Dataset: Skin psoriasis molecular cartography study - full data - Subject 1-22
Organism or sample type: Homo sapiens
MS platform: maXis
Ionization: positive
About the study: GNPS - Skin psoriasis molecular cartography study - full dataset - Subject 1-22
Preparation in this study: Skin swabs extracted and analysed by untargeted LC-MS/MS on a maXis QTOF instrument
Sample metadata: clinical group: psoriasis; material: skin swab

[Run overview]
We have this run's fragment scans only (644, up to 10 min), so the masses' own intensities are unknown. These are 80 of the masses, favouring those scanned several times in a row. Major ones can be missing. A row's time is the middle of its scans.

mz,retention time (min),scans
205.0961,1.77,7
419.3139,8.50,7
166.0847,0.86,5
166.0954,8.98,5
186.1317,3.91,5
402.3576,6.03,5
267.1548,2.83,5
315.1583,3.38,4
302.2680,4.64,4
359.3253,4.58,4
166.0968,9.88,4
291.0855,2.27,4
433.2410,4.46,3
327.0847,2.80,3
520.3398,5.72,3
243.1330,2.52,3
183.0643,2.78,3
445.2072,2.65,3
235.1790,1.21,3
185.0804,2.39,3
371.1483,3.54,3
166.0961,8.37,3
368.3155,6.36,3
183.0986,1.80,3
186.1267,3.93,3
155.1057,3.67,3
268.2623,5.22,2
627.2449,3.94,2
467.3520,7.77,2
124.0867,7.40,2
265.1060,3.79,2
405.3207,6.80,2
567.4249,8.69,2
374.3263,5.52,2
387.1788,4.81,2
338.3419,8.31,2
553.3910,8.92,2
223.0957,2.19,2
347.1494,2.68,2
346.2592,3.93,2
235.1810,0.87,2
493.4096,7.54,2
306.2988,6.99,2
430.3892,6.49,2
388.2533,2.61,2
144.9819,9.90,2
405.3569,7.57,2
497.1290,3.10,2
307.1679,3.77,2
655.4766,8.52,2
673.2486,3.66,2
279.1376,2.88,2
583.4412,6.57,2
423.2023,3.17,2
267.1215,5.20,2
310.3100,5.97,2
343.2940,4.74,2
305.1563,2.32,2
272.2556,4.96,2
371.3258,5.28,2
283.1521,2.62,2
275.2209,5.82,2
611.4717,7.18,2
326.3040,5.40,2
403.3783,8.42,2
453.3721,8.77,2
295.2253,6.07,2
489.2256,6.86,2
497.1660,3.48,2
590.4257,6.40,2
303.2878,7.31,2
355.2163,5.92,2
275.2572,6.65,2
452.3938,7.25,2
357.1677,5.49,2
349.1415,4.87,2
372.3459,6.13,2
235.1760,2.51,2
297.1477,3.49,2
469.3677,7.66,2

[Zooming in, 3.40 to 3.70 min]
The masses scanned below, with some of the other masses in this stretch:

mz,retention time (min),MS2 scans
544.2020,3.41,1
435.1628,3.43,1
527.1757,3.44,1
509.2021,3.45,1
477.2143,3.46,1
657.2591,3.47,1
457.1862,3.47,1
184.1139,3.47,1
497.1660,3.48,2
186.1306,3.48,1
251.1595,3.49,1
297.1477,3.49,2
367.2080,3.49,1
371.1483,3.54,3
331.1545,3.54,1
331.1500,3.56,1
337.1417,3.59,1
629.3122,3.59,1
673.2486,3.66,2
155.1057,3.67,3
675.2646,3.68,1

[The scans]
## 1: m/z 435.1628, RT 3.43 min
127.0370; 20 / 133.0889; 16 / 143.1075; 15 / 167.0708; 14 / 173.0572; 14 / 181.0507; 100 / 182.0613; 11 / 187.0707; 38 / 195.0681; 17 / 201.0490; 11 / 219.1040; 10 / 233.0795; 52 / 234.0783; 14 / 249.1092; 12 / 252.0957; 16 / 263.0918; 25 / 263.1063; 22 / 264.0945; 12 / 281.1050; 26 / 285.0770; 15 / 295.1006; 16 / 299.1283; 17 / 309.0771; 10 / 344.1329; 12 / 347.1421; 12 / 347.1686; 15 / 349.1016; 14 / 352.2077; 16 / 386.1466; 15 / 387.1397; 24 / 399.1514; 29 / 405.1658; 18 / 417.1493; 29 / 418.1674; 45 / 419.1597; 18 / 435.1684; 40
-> Ion formula probably C22H27O9+. This scan alone may not settle the call. Some main peaks are unassigned, so the spectrum may be mixed.

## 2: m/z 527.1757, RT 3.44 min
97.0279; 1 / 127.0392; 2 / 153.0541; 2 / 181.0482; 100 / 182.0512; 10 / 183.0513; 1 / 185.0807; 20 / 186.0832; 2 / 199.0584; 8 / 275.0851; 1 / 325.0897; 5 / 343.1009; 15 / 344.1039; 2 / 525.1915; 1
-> Assigned product ions: 185.0807 C9H13O4+, 181.0482 C9H9O4+. [M+H]+ of C24H30O13; a weak lead is COc1cc(C(=O)OCC2OC(Oc3cc(OC)c(OC)c(OC)c3)C(O)C(O)C2O)cc(OC)c1O or something close to it. Likely class: Tannins.
Structure candidates for C24H30O13 [M+H]+, most likely first:
COc1cc(C(=O)OCC2OC(Oc3cc(OC)c(OC)c(OC)c3)C(O)C(O)C2O)cc(OC)c1O: 0.12
COc1cc(OC)c(OC2OC(COC(=O)c3cc(OC)c(O)c(OC)c3)C(O)C(O)C2O)c(OC)c1 (in silico): 0.04
not listed: 0.84

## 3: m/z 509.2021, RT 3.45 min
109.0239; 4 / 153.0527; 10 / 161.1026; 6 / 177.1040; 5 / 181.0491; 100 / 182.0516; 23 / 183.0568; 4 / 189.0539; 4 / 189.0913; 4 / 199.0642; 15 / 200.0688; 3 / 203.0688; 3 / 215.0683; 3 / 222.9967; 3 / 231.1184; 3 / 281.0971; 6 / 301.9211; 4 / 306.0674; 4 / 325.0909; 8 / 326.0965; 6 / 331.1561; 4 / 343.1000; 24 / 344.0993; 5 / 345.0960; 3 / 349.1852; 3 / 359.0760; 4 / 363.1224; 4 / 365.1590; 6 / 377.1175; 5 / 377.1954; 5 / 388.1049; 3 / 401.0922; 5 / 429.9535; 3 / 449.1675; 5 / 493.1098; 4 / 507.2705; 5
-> Ion formula probably C25H33O11+. This scan alone may not settle the call.

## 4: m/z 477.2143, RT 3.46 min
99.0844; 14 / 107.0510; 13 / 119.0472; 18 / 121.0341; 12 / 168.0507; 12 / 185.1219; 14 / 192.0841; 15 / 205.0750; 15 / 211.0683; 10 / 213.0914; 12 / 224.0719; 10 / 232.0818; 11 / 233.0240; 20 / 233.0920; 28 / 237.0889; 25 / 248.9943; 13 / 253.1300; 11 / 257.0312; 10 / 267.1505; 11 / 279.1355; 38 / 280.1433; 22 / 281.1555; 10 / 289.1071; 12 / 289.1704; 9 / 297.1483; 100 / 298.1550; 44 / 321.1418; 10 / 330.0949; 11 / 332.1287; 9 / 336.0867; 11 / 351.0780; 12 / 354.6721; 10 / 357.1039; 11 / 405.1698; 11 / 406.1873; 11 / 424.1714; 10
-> Ion C25H33O9+, likely [M+H]+ of C25H32O9; structure open. This scan alone may not settle the call.

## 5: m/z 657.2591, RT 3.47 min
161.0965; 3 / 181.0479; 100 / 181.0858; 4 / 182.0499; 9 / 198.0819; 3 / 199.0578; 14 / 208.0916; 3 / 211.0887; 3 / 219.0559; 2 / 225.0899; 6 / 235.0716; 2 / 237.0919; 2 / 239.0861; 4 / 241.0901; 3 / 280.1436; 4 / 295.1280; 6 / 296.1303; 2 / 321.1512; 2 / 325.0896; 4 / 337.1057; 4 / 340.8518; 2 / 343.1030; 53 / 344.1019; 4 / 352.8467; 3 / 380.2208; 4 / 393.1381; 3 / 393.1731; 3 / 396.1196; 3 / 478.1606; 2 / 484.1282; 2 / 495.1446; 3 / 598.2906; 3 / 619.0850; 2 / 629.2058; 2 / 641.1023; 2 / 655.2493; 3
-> Peaks explained: 343.1030 C15H19O9+, 337.1057 C20H17O5+, 225.0899 C15H13O2+, 181.0479 C9H9O4+. Ion C34H41O13+, likely [M+H]+ of C34H40O13; structure open.
Structure candidates for C34H40O13 [M+H]+, most likely first:
COc1cc(C(=O)OCC2OC(OC(CCc3ccc(O)cc3)CC(=O)CCc3ccc(O)cc3)C(O)C(O)C2O)cc(OC)c1O (in silico): 0.12
not listed: 0.88

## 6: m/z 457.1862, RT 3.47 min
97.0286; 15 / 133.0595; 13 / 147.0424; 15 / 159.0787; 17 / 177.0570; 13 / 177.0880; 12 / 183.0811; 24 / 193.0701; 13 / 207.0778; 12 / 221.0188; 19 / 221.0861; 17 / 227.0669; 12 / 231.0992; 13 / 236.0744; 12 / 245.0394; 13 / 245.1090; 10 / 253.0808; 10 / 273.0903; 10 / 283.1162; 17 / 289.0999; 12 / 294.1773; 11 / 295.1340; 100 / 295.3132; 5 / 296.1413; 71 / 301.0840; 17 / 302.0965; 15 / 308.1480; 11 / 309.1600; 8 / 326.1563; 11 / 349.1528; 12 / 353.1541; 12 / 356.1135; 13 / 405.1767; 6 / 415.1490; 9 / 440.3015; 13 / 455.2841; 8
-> Losses from the precursor: C6H10O5 to 295.1340. Peaks explained: 295.1340 C19H19O3+, 283.1162 C14H19O6+, 193.0701 C7H13O6+, 183.0811 C13H11O+, 97.0286 C5H5O2+. Ion formula probably C25H29O8+. Some main peaks are unassigned, so the spectrum may be mixed.

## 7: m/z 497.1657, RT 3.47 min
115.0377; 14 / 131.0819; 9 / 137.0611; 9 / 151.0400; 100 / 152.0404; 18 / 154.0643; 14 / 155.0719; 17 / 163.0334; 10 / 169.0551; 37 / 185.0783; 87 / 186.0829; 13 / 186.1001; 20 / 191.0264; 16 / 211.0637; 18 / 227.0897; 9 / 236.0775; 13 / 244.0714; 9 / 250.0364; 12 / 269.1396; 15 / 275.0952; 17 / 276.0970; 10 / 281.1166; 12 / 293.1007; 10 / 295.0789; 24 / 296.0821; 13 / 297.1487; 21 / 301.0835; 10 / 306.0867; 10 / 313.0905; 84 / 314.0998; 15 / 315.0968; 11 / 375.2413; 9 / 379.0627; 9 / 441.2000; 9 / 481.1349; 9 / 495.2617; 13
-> Ion formula C23H29O12+; adduct and structure open. This scan alone may not settle the call.

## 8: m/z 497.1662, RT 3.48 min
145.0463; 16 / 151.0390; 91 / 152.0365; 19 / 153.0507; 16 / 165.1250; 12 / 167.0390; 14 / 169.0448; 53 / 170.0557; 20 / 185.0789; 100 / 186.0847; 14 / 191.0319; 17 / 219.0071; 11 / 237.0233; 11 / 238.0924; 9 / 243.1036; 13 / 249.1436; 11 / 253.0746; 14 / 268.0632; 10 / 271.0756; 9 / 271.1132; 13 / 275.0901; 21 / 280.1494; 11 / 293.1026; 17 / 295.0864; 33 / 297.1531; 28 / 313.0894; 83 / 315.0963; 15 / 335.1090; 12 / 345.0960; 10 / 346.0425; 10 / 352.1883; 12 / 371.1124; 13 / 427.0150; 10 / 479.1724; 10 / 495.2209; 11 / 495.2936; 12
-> Assigned ions: 313.0894 C14H17O8+, 151.0390 C8H7O3+. Ion C23H29O12+, likely [M+H]+ of C23H28O12; structure open.

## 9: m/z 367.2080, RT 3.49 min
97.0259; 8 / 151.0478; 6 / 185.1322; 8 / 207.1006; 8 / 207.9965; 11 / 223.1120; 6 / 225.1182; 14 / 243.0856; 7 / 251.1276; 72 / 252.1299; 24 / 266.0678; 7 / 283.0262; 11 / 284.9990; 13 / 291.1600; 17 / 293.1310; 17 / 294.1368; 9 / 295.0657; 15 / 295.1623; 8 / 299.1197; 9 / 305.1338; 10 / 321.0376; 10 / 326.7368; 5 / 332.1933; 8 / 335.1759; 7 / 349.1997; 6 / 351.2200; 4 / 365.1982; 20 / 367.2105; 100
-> Ion formula probably C18H32NaO6+. This scan alone may not settle the call.

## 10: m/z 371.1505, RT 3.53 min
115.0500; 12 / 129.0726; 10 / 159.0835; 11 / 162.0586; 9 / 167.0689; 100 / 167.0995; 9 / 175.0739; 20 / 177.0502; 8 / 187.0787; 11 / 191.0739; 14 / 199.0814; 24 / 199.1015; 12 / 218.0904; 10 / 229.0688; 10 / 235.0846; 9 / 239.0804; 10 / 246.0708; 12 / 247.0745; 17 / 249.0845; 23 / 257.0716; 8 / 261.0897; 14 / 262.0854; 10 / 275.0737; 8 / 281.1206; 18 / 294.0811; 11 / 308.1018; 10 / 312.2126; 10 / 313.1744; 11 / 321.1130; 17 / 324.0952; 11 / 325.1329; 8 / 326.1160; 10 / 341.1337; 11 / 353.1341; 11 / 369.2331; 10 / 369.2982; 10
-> Ion formula probably C21H23O6+. This scan alone may not settle the call. Some main peaks are unassigned, so the spectrum may be mixed.

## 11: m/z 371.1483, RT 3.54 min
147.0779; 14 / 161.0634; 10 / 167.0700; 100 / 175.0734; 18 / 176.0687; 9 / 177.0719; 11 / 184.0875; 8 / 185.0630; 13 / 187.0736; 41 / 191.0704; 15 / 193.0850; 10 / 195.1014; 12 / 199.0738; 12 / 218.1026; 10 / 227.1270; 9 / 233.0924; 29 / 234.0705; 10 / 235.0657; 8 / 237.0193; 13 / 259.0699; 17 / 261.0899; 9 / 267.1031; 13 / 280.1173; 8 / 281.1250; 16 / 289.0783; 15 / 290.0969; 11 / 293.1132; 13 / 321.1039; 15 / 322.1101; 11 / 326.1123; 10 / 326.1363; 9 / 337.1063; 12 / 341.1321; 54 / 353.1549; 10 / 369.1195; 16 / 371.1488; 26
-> Fragments: 267.1031 C17H15O3+, 195.1014 C11H15O3+, 191.0704 C11H11O3+, 167.0700 C9H11O3+. Ion formula probably C21H23O6+. Some main peaks are unassigned, so the spectrum may be mixed.

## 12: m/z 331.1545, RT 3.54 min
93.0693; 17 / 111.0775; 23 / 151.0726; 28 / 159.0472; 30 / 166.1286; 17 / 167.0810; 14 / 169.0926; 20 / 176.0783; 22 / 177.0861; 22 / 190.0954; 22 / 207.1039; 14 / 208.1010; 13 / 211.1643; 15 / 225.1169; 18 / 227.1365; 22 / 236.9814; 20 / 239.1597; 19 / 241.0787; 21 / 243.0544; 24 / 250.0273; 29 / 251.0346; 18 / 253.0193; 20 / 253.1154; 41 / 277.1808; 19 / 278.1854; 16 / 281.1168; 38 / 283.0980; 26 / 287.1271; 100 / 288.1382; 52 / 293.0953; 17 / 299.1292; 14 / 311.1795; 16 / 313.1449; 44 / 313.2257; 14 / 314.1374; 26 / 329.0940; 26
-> Losses from the precursor: H2O to 313.1449, CH4O to 299.1292. Fragments with one fitting formula: 93.0693 C7H9+.

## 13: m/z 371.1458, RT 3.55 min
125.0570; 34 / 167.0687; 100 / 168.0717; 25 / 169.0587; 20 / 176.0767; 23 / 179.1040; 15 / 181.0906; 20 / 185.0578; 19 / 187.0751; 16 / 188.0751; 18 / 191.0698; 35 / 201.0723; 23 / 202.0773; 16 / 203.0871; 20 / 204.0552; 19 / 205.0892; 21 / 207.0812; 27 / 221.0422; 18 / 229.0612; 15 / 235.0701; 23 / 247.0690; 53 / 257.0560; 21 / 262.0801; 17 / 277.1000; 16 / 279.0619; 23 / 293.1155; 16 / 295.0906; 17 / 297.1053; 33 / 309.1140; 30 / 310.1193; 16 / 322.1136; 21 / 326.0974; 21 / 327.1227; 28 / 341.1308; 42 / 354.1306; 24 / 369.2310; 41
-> Ion formula probably C21H23O6+. This scan alone may not settle the call. Some main peaks are unassigned, so the spectrum may be mixed.

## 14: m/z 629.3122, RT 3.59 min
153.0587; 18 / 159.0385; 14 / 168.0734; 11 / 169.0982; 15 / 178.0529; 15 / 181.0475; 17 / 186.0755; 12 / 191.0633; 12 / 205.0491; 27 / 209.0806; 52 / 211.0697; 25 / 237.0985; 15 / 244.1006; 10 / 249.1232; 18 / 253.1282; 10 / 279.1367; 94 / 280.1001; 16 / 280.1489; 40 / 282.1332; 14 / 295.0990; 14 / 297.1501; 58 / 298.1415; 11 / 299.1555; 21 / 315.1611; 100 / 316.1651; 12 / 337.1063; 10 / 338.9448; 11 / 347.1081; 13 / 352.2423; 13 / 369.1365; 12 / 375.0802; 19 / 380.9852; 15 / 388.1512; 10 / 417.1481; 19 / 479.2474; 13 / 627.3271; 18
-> Ion formula C38H45O8+; adduct and structure open. This scan alone may not settle the call.

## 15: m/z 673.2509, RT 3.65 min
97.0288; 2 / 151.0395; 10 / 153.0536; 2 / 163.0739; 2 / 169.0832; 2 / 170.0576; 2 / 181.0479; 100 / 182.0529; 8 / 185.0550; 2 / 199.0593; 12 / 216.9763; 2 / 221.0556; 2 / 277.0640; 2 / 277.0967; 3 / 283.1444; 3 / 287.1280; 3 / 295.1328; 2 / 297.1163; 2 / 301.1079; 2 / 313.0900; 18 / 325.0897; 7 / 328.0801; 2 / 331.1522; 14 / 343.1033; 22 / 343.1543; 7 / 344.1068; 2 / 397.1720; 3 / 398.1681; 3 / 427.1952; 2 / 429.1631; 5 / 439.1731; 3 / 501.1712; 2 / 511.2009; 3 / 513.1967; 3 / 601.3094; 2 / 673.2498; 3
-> Assigned product ions: 343.1033 C15H19O9+, 181.0479 C9H9O4+. Ion C34H41O14+, likely [M+H]+ of C34H40O14; structure open. Likely class: Tannins.

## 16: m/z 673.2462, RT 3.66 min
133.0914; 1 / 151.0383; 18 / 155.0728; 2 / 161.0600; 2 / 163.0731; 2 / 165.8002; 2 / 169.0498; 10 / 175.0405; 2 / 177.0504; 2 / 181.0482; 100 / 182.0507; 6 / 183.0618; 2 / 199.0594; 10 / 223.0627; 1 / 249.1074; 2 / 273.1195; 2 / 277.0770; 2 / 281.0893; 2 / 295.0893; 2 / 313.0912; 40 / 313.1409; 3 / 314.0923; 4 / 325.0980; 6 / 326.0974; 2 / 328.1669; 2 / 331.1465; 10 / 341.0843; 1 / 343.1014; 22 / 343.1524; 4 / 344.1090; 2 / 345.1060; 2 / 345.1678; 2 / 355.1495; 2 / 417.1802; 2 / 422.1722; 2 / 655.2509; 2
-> Ion formula C34H41O14+; adduct and structure open. Likely class: Tannins.

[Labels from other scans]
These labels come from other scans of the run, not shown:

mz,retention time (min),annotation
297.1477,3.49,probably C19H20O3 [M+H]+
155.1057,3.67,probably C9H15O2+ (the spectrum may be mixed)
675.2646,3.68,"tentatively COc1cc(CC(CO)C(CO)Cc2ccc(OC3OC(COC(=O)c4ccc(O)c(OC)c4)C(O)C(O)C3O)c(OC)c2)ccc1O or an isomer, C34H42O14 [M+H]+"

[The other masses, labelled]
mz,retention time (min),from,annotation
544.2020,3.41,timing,probably [M+NH4]+ of the molecule that gives 527.1757 (C24H30O13)
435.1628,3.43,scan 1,tentatively C22H27O9+ (the spectrum may be mixed)
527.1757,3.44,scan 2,"tentatively COc1cc(C(=O)OCC2OC(Oc3cc(OC)c(OC)c(OC)c3)C(O)C(O)C2O)cc(OC)c1O or an isomer, C24H30O13 [M+H]+"
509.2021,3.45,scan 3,tentatively C25H33O11+
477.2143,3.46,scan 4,probably C25H32O9 [M+H]+
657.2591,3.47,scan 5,probably C34H40O13 [M+H]+
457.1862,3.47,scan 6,tentatively C25H29O8+ (the spectrum may be mixed)
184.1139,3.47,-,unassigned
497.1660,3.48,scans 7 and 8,probably C23H28O12 [M+H]+
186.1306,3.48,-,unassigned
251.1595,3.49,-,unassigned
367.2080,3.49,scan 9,tentatively C18H32NaO6+
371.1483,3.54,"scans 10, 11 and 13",tentatively C21H23O6+ (the spectrum may be mixed)
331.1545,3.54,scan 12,unassigned
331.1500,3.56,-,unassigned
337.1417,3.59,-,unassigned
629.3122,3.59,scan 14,probably C38H45O8+
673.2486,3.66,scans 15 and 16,probably C34H40O14 [M+H]+

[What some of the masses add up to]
- At 3.44 min, 2 masses probably come from one molecule, tentatively COc1cc(C(=O)OCC2OC(Oc3cc(OC)c(OC)c(OC)c3)C(O)C(O)C2O)cc(OC)c1O or an isomer (C24H30O13): 527.1757 [M+H]+ and 544.2020 [M+NH4]+.